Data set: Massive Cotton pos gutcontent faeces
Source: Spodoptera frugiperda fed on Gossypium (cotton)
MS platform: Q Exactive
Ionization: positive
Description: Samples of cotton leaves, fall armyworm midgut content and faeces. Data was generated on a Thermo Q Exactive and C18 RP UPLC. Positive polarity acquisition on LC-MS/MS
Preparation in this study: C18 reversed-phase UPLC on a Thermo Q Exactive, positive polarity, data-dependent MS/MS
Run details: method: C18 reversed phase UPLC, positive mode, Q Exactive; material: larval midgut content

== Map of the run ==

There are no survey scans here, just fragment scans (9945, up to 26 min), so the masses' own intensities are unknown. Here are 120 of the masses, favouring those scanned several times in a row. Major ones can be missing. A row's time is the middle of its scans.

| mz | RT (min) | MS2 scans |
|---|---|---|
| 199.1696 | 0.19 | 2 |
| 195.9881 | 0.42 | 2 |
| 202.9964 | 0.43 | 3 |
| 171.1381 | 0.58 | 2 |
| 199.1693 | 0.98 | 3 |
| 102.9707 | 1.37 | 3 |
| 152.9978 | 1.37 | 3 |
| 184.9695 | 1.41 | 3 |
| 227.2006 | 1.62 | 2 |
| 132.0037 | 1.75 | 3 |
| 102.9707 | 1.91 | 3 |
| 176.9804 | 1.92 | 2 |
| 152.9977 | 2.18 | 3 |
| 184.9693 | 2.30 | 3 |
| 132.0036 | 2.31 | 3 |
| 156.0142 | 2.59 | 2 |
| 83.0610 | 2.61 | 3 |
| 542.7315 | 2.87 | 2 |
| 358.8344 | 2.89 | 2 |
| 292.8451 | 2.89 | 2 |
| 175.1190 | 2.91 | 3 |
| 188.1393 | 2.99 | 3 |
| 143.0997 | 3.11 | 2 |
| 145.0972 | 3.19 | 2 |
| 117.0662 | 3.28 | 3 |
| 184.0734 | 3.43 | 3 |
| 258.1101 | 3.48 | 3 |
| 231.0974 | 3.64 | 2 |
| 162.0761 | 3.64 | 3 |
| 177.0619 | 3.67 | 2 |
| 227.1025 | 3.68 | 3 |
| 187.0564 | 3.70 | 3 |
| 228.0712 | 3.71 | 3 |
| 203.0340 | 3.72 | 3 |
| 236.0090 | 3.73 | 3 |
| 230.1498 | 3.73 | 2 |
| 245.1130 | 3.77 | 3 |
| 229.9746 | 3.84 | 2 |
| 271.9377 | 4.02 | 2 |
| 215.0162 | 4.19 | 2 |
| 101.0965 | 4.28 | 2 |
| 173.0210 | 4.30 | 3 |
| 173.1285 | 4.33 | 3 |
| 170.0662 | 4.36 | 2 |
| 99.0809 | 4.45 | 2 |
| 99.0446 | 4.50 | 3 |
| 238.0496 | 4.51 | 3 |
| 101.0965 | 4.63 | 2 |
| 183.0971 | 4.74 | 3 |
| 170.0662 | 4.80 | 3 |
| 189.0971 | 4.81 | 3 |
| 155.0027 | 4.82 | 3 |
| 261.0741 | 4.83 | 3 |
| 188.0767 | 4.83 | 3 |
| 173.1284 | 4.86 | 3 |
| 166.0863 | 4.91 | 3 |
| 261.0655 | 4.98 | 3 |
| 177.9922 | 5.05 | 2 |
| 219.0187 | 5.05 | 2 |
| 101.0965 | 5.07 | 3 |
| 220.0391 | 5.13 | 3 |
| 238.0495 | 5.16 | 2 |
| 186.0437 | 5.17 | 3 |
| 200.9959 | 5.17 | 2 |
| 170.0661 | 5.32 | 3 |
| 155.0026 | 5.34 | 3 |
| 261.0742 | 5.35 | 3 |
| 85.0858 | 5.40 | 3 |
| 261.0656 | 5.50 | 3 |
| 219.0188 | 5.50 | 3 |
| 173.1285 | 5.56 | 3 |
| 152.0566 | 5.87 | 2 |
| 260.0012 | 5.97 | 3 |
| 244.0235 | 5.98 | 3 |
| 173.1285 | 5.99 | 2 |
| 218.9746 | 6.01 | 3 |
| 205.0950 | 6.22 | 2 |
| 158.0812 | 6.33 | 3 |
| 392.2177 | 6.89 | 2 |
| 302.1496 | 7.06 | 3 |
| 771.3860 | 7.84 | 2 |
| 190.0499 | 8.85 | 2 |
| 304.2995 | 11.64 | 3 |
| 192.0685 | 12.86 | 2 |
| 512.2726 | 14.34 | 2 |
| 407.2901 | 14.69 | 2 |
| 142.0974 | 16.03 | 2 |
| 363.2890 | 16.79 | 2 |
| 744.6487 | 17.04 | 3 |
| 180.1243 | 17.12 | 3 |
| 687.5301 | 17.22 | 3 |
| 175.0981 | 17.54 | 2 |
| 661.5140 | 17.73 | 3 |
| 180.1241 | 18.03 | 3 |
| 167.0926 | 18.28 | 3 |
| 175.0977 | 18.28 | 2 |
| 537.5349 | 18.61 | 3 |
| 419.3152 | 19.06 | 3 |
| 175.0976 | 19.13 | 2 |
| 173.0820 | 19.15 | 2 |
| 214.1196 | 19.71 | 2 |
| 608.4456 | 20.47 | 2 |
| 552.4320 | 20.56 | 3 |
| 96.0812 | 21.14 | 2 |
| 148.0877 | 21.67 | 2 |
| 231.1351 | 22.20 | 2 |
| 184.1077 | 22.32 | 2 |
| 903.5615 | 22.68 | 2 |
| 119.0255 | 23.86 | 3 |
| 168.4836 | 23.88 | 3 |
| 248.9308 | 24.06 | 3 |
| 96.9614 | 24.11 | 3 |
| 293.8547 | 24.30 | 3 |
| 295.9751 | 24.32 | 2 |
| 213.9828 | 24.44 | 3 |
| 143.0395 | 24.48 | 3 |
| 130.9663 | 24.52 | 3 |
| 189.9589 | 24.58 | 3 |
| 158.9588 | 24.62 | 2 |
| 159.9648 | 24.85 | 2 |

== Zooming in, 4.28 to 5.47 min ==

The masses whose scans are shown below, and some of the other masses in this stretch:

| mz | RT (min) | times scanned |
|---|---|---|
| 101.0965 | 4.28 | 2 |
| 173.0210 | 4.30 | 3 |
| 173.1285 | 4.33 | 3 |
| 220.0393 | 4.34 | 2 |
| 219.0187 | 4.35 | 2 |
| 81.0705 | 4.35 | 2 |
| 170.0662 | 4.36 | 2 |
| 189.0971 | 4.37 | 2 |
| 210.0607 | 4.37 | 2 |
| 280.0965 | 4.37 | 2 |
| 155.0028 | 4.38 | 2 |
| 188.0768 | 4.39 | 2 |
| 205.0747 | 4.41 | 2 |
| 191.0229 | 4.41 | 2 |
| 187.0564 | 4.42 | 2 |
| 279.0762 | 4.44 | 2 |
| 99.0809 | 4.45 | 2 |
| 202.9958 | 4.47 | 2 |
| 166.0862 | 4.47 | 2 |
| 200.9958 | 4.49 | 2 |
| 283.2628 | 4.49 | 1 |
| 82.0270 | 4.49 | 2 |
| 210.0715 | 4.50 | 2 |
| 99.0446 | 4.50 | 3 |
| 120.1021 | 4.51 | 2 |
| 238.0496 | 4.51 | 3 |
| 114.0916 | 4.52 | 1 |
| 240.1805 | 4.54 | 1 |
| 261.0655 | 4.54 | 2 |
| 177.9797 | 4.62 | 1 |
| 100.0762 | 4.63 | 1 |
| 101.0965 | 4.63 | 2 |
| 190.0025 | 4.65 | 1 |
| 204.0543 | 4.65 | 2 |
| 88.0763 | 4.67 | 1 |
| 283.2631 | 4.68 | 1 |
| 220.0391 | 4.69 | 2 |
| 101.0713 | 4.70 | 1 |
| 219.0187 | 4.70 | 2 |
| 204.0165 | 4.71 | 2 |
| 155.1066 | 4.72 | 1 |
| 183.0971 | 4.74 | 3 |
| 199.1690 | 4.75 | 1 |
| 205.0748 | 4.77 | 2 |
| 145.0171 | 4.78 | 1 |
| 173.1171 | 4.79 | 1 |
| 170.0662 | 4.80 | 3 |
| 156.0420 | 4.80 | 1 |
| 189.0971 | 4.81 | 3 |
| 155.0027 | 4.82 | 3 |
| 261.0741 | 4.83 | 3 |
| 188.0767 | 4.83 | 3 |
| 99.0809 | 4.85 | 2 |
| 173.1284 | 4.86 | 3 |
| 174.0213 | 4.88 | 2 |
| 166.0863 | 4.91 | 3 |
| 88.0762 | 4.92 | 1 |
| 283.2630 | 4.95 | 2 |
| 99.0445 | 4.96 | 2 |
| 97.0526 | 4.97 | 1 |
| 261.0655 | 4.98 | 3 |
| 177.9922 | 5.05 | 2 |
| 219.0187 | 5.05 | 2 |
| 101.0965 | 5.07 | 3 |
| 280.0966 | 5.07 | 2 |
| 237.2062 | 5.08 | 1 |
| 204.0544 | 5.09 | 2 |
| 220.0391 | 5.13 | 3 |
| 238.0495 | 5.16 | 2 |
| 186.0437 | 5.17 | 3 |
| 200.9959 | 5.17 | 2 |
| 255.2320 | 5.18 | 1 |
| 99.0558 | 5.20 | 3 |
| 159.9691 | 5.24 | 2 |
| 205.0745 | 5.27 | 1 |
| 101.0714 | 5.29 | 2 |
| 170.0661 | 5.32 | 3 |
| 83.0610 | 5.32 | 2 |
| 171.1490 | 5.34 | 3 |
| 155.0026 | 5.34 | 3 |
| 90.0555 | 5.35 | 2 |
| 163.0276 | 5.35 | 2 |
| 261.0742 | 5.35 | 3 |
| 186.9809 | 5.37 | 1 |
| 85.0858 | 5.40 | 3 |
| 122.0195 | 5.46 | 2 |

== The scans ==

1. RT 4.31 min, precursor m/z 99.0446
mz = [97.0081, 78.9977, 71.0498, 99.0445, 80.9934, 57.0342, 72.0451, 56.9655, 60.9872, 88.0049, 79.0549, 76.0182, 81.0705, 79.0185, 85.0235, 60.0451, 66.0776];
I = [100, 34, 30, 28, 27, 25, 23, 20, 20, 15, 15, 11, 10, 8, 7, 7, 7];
Ion formula C5H7O2+; adduct and structure open. This scan alone may not settle the call.

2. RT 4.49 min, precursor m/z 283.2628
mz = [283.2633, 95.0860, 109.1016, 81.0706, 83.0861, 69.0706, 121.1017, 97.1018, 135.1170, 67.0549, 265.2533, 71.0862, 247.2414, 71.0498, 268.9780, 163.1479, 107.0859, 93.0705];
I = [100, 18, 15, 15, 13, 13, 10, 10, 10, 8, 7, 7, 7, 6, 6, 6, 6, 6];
Likely formula C18H34O2 ([M+H]+, ion C18H35O2+). (p = 0.78).
Peak assignments: 67.0549 C5H7+ | 69.0706 C5H9+ | 71.0498 C4H7O+ | 71.0862 C5H11+ | 81.0706 C6H9+ | 83.0861 C6H11+ | 93.0705 C7H9+ | 95.0860 C7H11+ | 97.1018 C7H13+ | 107.0859 C8H11+ | 109.1016 C8H13+ | 121.1017 C9H13+ | 135.1170 C10H15+ | 265.2533 C18H33O+ (H2O lost) | 283.2633 C18H35O2+ (precursor)

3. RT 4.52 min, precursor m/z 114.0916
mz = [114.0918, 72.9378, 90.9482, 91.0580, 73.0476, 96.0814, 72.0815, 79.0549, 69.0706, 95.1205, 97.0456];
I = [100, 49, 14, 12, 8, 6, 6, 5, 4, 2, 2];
Likely formula C6H11NO ([M+H]+, ion C6H12NO+).

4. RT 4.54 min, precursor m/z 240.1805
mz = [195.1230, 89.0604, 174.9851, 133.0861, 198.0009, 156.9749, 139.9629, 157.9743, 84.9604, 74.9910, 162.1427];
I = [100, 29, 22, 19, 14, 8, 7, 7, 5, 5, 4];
Best ion formula, uncertain: C10H26NO5+. (p = 0.57).
Structure candidates for C10H22O5 [M+NH4]+, most likely first: 3,6,9,12-Tetraoxatetradecan-1-ol, CCOCCOCCOCCOCCO (0.42) | none of these (0.58)
Peak assignments: 89.0604 C4H9O2+ | 195.1230 C8H19O5+ (C2H7N lost)

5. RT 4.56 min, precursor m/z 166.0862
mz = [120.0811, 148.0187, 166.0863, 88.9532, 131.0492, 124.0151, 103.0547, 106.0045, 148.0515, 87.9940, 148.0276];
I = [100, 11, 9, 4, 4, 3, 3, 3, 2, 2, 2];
Likely formula C9H11NO2 ([M+H]+, ion C9H12NO2+). (p = 0.98).
Structure candidates for C9H11NO2 [M+H]+, most likely first: Phenylalanine, NC(Cc1ccccc1)C(=O)O (0.46) | none of these (0.54)
Peak assignments: 120.0811 C8H10N+ (CH2O2 lost) | 166.0863 C9H12NO2+ (precursor)

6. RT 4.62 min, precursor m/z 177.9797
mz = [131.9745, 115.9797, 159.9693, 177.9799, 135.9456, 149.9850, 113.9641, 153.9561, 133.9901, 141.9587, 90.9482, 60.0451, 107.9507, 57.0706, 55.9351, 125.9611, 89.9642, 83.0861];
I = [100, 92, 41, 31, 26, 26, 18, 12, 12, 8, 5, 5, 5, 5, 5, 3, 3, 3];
Likely inorganic or metal-containing ion. (p = 0.80)

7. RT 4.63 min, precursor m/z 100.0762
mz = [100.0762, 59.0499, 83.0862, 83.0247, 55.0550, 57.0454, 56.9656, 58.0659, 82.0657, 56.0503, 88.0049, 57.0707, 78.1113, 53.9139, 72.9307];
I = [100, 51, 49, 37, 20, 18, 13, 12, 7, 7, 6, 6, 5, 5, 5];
Best ion formula, uncertain: C5H10NO+.

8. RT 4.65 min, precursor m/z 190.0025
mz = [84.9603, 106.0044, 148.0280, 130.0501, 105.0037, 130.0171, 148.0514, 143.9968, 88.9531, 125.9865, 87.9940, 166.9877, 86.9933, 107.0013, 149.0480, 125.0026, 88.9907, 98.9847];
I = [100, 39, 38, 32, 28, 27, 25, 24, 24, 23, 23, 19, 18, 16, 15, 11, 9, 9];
Probably not a sample metabolite as such: calcium adduct ion, CaC5H7N2O2Na+. (p = 0.51)

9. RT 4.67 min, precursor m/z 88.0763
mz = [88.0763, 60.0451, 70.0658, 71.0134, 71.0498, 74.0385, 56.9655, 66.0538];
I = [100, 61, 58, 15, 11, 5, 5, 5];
Likely formula C4H9NO ([M+H]+, ion C4H10NO+). (p = 0.91).
Structure candidates for C4H9NO [M+H]+, most likely first: N-ethylacetamide, CCNC(C)=O (0.43) | 3-methylazetidin-2-ol, CC1CNC1O (0.06) | 1-methylazetidin-2-ol, CN1CCC1O (0.06) | 2-methylazetidin-2-ol, CC1(O)CCN1 (0.04) | none of these (0.41)
Peak assignments: 60.0451 C2H6NO+ (C2H4 lost) | 70.0658 C4H8N+ (H2O lost) | 71.0498 C4H7O+ (NH3 lost) | 88.0763 C4H10NO+ (precursor)

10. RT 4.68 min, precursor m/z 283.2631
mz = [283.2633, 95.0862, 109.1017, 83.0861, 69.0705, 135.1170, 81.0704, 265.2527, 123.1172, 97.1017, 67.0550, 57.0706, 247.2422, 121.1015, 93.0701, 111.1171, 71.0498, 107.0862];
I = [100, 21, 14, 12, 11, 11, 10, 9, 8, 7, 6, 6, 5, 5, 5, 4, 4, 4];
Likely formula C18H34O2 ([M+H]+, ion C18H35O2+). (p = 0.78).
Peak assignments: 57.0706 C4H9+ | 67.0550 C5H7+ | 69.0705 C5H9+ | 71.0498 C4H7O+ | 81.0704 C6H9+ | 83.0861 C6H11+ | 93.0701 C7H9+ | 95.0862 C7H11+ | 97.1017 C7H13+ | 107.0862 C8H11+ | 109.1017 C8H13+ | 111.1171 C8H15+ | 121.1015 C9H13+ | 123.1172 C9H15+ | 135.1170 C10H15+ | 247.2422 C18H31+ (2 H2O lost) | 265.2527 C18H33O+ (H2O lost) | 283.2633 C18H35O2+ (precursor)

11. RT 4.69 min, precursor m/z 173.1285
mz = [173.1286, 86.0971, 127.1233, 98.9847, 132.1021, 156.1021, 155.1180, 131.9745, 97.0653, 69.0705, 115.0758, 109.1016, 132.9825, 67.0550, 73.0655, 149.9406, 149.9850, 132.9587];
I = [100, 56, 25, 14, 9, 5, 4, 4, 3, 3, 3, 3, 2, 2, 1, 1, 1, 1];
Likely formula C8H16N2O2 ([M+H]+, ion C8H17N2O2+). (p = 0.97).
Structure candidates for C8H16N2O2 [M+H]+, most likely first: CC(N)=NC(CC(C)C)C(=O)O (in silico) (0.13) | none of these (0.87)
Peak assignments: 69.0705 C5H9+ | 86.0971 C5H12N+ (C3H5NO2 lost) | 97.0653 C6H9O+ (C2H8N2O lost) | 115.0758 C6H11O2+ (C2H6N2 lost) | 127.1233 C7H15N2+ (CH2O2 lost) | 132.1021 C6H14NO2+ (C2H3N lost) | 155.1180 C8H15N2O+ (H2O lost) | 156.1021 C8H14NO2+ (NH3 lost) | 173.1286 C8H17N2O2+ (precursor)

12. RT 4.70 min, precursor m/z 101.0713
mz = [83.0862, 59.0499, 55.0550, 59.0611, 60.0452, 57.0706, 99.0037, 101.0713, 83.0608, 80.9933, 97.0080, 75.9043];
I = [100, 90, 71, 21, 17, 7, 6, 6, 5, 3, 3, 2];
Best ion formula, uncertain: C4H9N2O+.

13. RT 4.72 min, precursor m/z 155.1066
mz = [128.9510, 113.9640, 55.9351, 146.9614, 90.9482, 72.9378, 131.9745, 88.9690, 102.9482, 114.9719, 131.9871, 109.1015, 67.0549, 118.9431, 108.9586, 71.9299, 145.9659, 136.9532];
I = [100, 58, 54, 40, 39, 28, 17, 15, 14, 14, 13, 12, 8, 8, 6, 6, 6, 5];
Best ion formula, uncertain: C9H15O2+. This ion alone may not settle the call. Some main peaks are unassigned, so the spectrum may be mixed.

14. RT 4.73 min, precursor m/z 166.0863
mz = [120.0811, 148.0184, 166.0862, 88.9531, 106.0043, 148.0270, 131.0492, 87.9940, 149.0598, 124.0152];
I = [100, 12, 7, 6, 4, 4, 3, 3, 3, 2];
Likely formula C9H11NO2 ([M+H]+, ion C9H12NO2+). (p = 0.98).
Structure candidates for C9H11NO2 [M+H]+, most likely first: Phenylalanine, NC(Cc1ccccc1)C(=O)O (0.46) | none of these (0.54)
Peak assignments: 120.0811 C8H10N+ (CH2O2 lost) | 166.0862 C9H12NO2+ (precursor)

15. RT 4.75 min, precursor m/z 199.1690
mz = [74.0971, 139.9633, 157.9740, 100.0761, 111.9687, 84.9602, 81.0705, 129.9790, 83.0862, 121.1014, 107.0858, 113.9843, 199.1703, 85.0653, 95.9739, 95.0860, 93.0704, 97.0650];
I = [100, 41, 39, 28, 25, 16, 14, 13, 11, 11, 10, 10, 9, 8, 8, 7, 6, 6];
Likely formula C12H22O2 ([M+H]+, ion C12H23O2+). Some main peaks are unassigned, so the spectrum may be mixed.

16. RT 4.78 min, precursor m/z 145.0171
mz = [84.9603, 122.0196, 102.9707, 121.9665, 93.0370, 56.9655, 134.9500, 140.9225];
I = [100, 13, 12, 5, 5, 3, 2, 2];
Likely inorganic or metal-containing ion. (p = 0.80)

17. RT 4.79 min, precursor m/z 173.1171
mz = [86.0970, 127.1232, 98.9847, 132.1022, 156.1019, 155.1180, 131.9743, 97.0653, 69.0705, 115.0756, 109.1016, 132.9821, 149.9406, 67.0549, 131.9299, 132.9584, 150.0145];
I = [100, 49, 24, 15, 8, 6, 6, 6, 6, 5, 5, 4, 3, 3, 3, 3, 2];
Low-mass fragments fit 132.1022 C6H14NO2+, 127.1232 C7H15N2+, 115.0756 C6H11O2+, 109.1016 C8H13+, 97.0653 C6H9O+, 69.0705 C5H9+.

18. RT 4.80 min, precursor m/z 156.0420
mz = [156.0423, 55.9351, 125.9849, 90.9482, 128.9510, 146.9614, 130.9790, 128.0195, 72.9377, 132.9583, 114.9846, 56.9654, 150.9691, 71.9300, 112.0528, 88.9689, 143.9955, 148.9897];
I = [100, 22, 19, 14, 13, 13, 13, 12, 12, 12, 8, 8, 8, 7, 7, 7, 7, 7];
Losses from the precursor: CO2 to 112.0528.

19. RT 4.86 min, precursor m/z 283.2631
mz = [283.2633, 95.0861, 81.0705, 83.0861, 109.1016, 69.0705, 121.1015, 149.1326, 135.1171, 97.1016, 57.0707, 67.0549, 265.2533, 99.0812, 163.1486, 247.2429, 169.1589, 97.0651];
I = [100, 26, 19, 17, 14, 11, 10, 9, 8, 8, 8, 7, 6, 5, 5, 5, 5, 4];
Likely formula C18H34O2 ([M+H]+, ion C18H35O2+). (p = 0.77).
Peak assignments: 57.0707 C4H9+ | 67.0549 C5H7+ | 69.0705 C5H9+ | 81.0705 C6H9+ | 83.0861 C6H11+ | 95.0861 C7H11+ | 97.0651 C6H9O+ | 97.1016 C7H13+ | 99.0812 C6H11O+ | 109.1016 C8H13+ | 121.1015 C9H13+ | 135.1171 C10H15+ | 149.1326 C11H17+ | 169.1589 C11H21O+ | 247.2429 C18H31+ (2 H2O lost) | 265.2533 C18H33O+ (H2O lost) | 283.2633 C18H35O2+ (precursor)

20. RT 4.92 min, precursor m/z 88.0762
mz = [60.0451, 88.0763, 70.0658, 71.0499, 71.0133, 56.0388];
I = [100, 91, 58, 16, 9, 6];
Likely formula C4H9NO ([M+H]+, ion C4H10NO+). (p = 0.90).
Structure candidates for C4H9NO [M+H]+, most likely first: N-ethylacetamide, CCNC(C)=O (0.43) | 3-methylazetidin-2-ol, CC1CNC1O (0.06) | 1-methylazetidin-2-ol, CN1CCC1O (0.06) | 2-methylazetidin-2-ol, CC1(O)CCN1 (0.04) | none of these (0.41)
Peak assignments: 60.0451 C2H6NO+ (C2H4 lost) | 70.0658 C4H8N+ (H2O lost) | 71.0499 C4H7O+ (NH3 lost) | 88.0763 C4H10NO+ (precursor)

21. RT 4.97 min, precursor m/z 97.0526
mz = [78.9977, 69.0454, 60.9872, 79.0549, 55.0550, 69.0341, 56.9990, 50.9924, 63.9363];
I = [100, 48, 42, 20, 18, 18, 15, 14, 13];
Low-mass fragments fit 69.0454 C3H5N2+, 69.0341 C4H5O+, 55.0550 C4H7+.

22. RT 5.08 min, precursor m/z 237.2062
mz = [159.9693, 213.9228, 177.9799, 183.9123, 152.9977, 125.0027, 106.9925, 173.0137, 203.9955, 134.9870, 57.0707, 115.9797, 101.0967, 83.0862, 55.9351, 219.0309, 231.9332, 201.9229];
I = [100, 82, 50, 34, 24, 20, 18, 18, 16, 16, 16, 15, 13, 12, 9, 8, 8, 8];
No annotation.

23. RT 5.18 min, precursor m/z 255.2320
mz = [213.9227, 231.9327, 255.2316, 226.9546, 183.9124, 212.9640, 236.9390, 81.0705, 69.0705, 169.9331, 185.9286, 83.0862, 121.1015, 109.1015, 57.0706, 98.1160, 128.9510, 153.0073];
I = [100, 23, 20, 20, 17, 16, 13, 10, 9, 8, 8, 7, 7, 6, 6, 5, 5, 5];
Best ion formula, uncertain: C16H31O2+. The call may need more than this one scan. Some main peaks are unassigned, so the spectrum may be mixed.

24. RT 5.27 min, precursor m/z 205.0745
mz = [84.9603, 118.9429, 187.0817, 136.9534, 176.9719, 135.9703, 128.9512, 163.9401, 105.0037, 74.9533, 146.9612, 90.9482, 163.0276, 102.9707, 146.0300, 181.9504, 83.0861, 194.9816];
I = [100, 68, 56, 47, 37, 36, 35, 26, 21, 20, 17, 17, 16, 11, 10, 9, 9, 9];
Losses from the precursor: C3H6 to 163.0276. Low-mass fragments fit 83.0861 C6H11+.

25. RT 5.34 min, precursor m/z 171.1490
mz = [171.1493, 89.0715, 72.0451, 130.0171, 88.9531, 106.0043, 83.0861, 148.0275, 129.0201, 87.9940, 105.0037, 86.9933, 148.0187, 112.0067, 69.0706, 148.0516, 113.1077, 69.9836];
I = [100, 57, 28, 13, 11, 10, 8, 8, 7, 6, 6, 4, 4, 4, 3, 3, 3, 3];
Likely formula C9H18N2O ([M+H]+, ion C9H19N2O+). (p = 0.81).
Structure candidates for C9H18N2O [M+H]+, most likely first: 3-Cyclohexyl-1,1-dimethylurea, CN(C)C(=O)NC1CCCCC1 (0.31) | none of these (0.69)
Peak assignments: 69.0706 C5H9+ | 72.0451 C3H6NO+ (C6H13N lost) | 83.0861 C6H11+ (C3H8N2O lost) | 89.0715 C3H9N2O+ (C6H10 lost) | 113.1077 C6H13N2+ (C3H6O lost) | 171.1493 C9H19N2O+ (precursor)

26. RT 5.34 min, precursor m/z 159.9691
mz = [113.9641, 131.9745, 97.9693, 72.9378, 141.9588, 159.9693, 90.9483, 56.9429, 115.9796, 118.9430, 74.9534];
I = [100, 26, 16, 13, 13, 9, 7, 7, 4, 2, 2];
Likely inorganic or metal-containing ion. (p = 0.80)

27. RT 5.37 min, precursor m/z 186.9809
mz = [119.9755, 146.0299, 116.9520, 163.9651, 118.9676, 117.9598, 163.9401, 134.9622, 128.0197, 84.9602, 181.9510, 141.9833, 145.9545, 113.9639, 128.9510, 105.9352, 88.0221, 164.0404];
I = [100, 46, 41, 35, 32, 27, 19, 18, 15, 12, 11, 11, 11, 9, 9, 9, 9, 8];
Likely inorganic or metal-containing ion. (p = 0.80)

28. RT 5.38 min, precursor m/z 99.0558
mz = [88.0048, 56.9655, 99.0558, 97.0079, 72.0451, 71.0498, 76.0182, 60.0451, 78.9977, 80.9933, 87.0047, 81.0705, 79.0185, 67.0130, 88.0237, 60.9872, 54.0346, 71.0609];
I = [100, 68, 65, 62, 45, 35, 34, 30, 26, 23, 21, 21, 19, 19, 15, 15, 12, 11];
Best ion formula, uncertain: C4H7N2O+. The call may need more than this one scan.

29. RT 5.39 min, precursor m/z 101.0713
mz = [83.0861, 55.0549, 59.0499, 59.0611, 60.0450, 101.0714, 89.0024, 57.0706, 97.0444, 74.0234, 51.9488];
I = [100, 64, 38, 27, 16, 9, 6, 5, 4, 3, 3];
Best ion formula, uncertain: C4H9N2O+.

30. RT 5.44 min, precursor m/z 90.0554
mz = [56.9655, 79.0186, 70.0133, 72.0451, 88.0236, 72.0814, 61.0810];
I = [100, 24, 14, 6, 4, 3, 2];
Best ion formula, uncertain: C3H8NO2+. Some main peaks are unassigned, so the spectrum may be mixed.

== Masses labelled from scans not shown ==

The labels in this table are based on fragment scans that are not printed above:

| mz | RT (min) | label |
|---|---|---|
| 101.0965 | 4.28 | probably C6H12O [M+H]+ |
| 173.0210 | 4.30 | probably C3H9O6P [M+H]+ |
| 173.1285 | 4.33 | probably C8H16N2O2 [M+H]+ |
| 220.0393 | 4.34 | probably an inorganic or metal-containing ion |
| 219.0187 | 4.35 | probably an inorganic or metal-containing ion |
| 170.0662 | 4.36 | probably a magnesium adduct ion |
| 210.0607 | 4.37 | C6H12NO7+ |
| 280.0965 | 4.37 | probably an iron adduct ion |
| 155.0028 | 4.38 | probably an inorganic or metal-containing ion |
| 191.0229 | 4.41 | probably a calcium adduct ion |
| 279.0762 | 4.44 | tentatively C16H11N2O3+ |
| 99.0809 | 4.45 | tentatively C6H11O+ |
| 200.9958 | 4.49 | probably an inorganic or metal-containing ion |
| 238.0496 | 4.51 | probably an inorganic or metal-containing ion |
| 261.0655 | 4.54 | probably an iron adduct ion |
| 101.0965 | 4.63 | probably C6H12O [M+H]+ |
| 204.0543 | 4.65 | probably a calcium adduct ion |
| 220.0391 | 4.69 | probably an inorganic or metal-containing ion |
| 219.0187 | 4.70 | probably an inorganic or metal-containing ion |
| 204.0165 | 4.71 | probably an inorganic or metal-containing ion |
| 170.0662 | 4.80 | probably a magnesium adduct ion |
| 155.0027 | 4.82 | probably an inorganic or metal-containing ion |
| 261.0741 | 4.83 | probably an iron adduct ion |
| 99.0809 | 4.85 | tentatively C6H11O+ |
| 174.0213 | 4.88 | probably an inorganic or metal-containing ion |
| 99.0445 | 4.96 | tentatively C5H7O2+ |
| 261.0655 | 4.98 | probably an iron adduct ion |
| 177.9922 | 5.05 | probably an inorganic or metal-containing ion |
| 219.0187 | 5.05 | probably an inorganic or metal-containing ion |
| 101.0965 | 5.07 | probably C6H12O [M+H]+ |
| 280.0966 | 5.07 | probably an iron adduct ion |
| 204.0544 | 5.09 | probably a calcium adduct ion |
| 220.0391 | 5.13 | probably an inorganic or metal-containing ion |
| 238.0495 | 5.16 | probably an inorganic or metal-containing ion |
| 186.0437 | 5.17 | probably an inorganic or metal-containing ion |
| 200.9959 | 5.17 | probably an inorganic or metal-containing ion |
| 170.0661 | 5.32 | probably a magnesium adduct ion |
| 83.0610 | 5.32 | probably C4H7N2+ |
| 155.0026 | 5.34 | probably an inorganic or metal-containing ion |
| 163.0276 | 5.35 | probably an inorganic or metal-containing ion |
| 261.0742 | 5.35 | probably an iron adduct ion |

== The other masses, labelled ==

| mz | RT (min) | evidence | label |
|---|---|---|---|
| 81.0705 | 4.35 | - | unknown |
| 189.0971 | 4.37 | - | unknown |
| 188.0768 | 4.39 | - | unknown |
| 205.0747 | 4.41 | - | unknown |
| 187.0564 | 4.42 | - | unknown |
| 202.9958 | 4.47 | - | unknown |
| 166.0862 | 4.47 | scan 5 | probably C9H11NO2 [M+H]+ |
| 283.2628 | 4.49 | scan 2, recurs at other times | probably C18H34O2 [M+H]+ (perhaps background, or a peak's tail) |
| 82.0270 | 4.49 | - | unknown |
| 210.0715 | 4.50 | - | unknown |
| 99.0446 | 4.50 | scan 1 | probably C5H7O2+ |
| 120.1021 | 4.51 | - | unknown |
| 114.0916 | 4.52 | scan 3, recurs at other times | probably C6H11NO [M+H]+ (perhaps background, or a peak's tail) |
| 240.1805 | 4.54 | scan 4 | tentatively C10H26NO5+ |
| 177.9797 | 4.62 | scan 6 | probably an inorganic or metal-containing ion |
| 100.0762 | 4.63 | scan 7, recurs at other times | tentatively C5H10NO+ (perhaps background, or a peak's tail) |
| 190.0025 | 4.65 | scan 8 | probably a calcium adduct ion |
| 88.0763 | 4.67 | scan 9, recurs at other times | probably C4H9NO [M+H]+ (perhaps background, or a peak's tail) |
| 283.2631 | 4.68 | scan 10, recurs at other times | probably C18H34O2 [M+H]+ (perhaps background, or a peak's tail) |
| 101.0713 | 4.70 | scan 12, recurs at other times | tentatively C4H9N2O+ (perhaps background, or a peak's tail) |
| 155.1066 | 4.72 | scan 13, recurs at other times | tentatively C9H15O2+ (the spectrum may be mixed) (perhaps background, or a peak's tail) |
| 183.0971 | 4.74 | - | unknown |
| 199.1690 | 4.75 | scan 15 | probably C12H22O2 [M+H]+ (the spectrum may be mixed) |
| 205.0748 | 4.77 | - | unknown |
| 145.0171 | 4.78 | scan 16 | probably an inorganic or metal-containing ion |
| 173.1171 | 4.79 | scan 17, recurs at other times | unknown (perhaps background, or a peak's tail) |
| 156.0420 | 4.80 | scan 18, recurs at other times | unknown (perhaps background, or a peak's tail) |
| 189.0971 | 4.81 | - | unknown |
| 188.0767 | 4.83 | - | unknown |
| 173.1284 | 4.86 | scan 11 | probably C8H16N2O2 [M+H]+ |
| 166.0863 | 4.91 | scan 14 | probably C9H11NO2 [M+H]+ |
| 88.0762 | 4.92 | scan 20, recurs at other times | probably C4H9NO [M+H]+ (perhaps background, or a peak's tail) |
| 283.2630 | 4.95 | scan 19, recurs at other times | probably C18H34O2 [M+H]+ (perhaps background, or a peak's tail) |
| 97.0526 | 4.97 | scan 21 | unknown |
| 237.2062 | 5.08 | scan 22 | unknown |
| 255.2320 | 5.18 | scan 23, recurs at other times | tentatively C16H31O2+ (the spectrum may be mixed) (perhaps background, or a peak's tail) |
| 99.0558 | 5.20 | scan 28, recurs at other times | tentatively C4H7N2O+ (perhaps background, or a peak's tail) |
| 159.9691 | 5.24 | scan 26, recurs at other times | probably an inorganic or metal-containing ion (perhaps background, or a peak's tail) |
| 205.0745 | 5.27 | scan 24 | unknown |
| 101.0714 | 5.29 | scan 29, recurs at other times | tentatively C4H9N2O+ (perhaps background, or a peak's tail) |
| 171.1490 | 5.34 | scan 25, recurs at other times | probably C9H18N2O [M+H]+ (perhaps background, or a peak's tail) |
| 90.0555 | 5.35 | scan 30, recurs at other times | tentatively C3H8NO2+ (the spectrum may be mixed) (perhaps background, or a peak's tail) |
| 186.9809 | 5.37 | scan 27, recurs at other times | probably an inorganic or metal-containing ion (perhaps background, or a peak's tail) |
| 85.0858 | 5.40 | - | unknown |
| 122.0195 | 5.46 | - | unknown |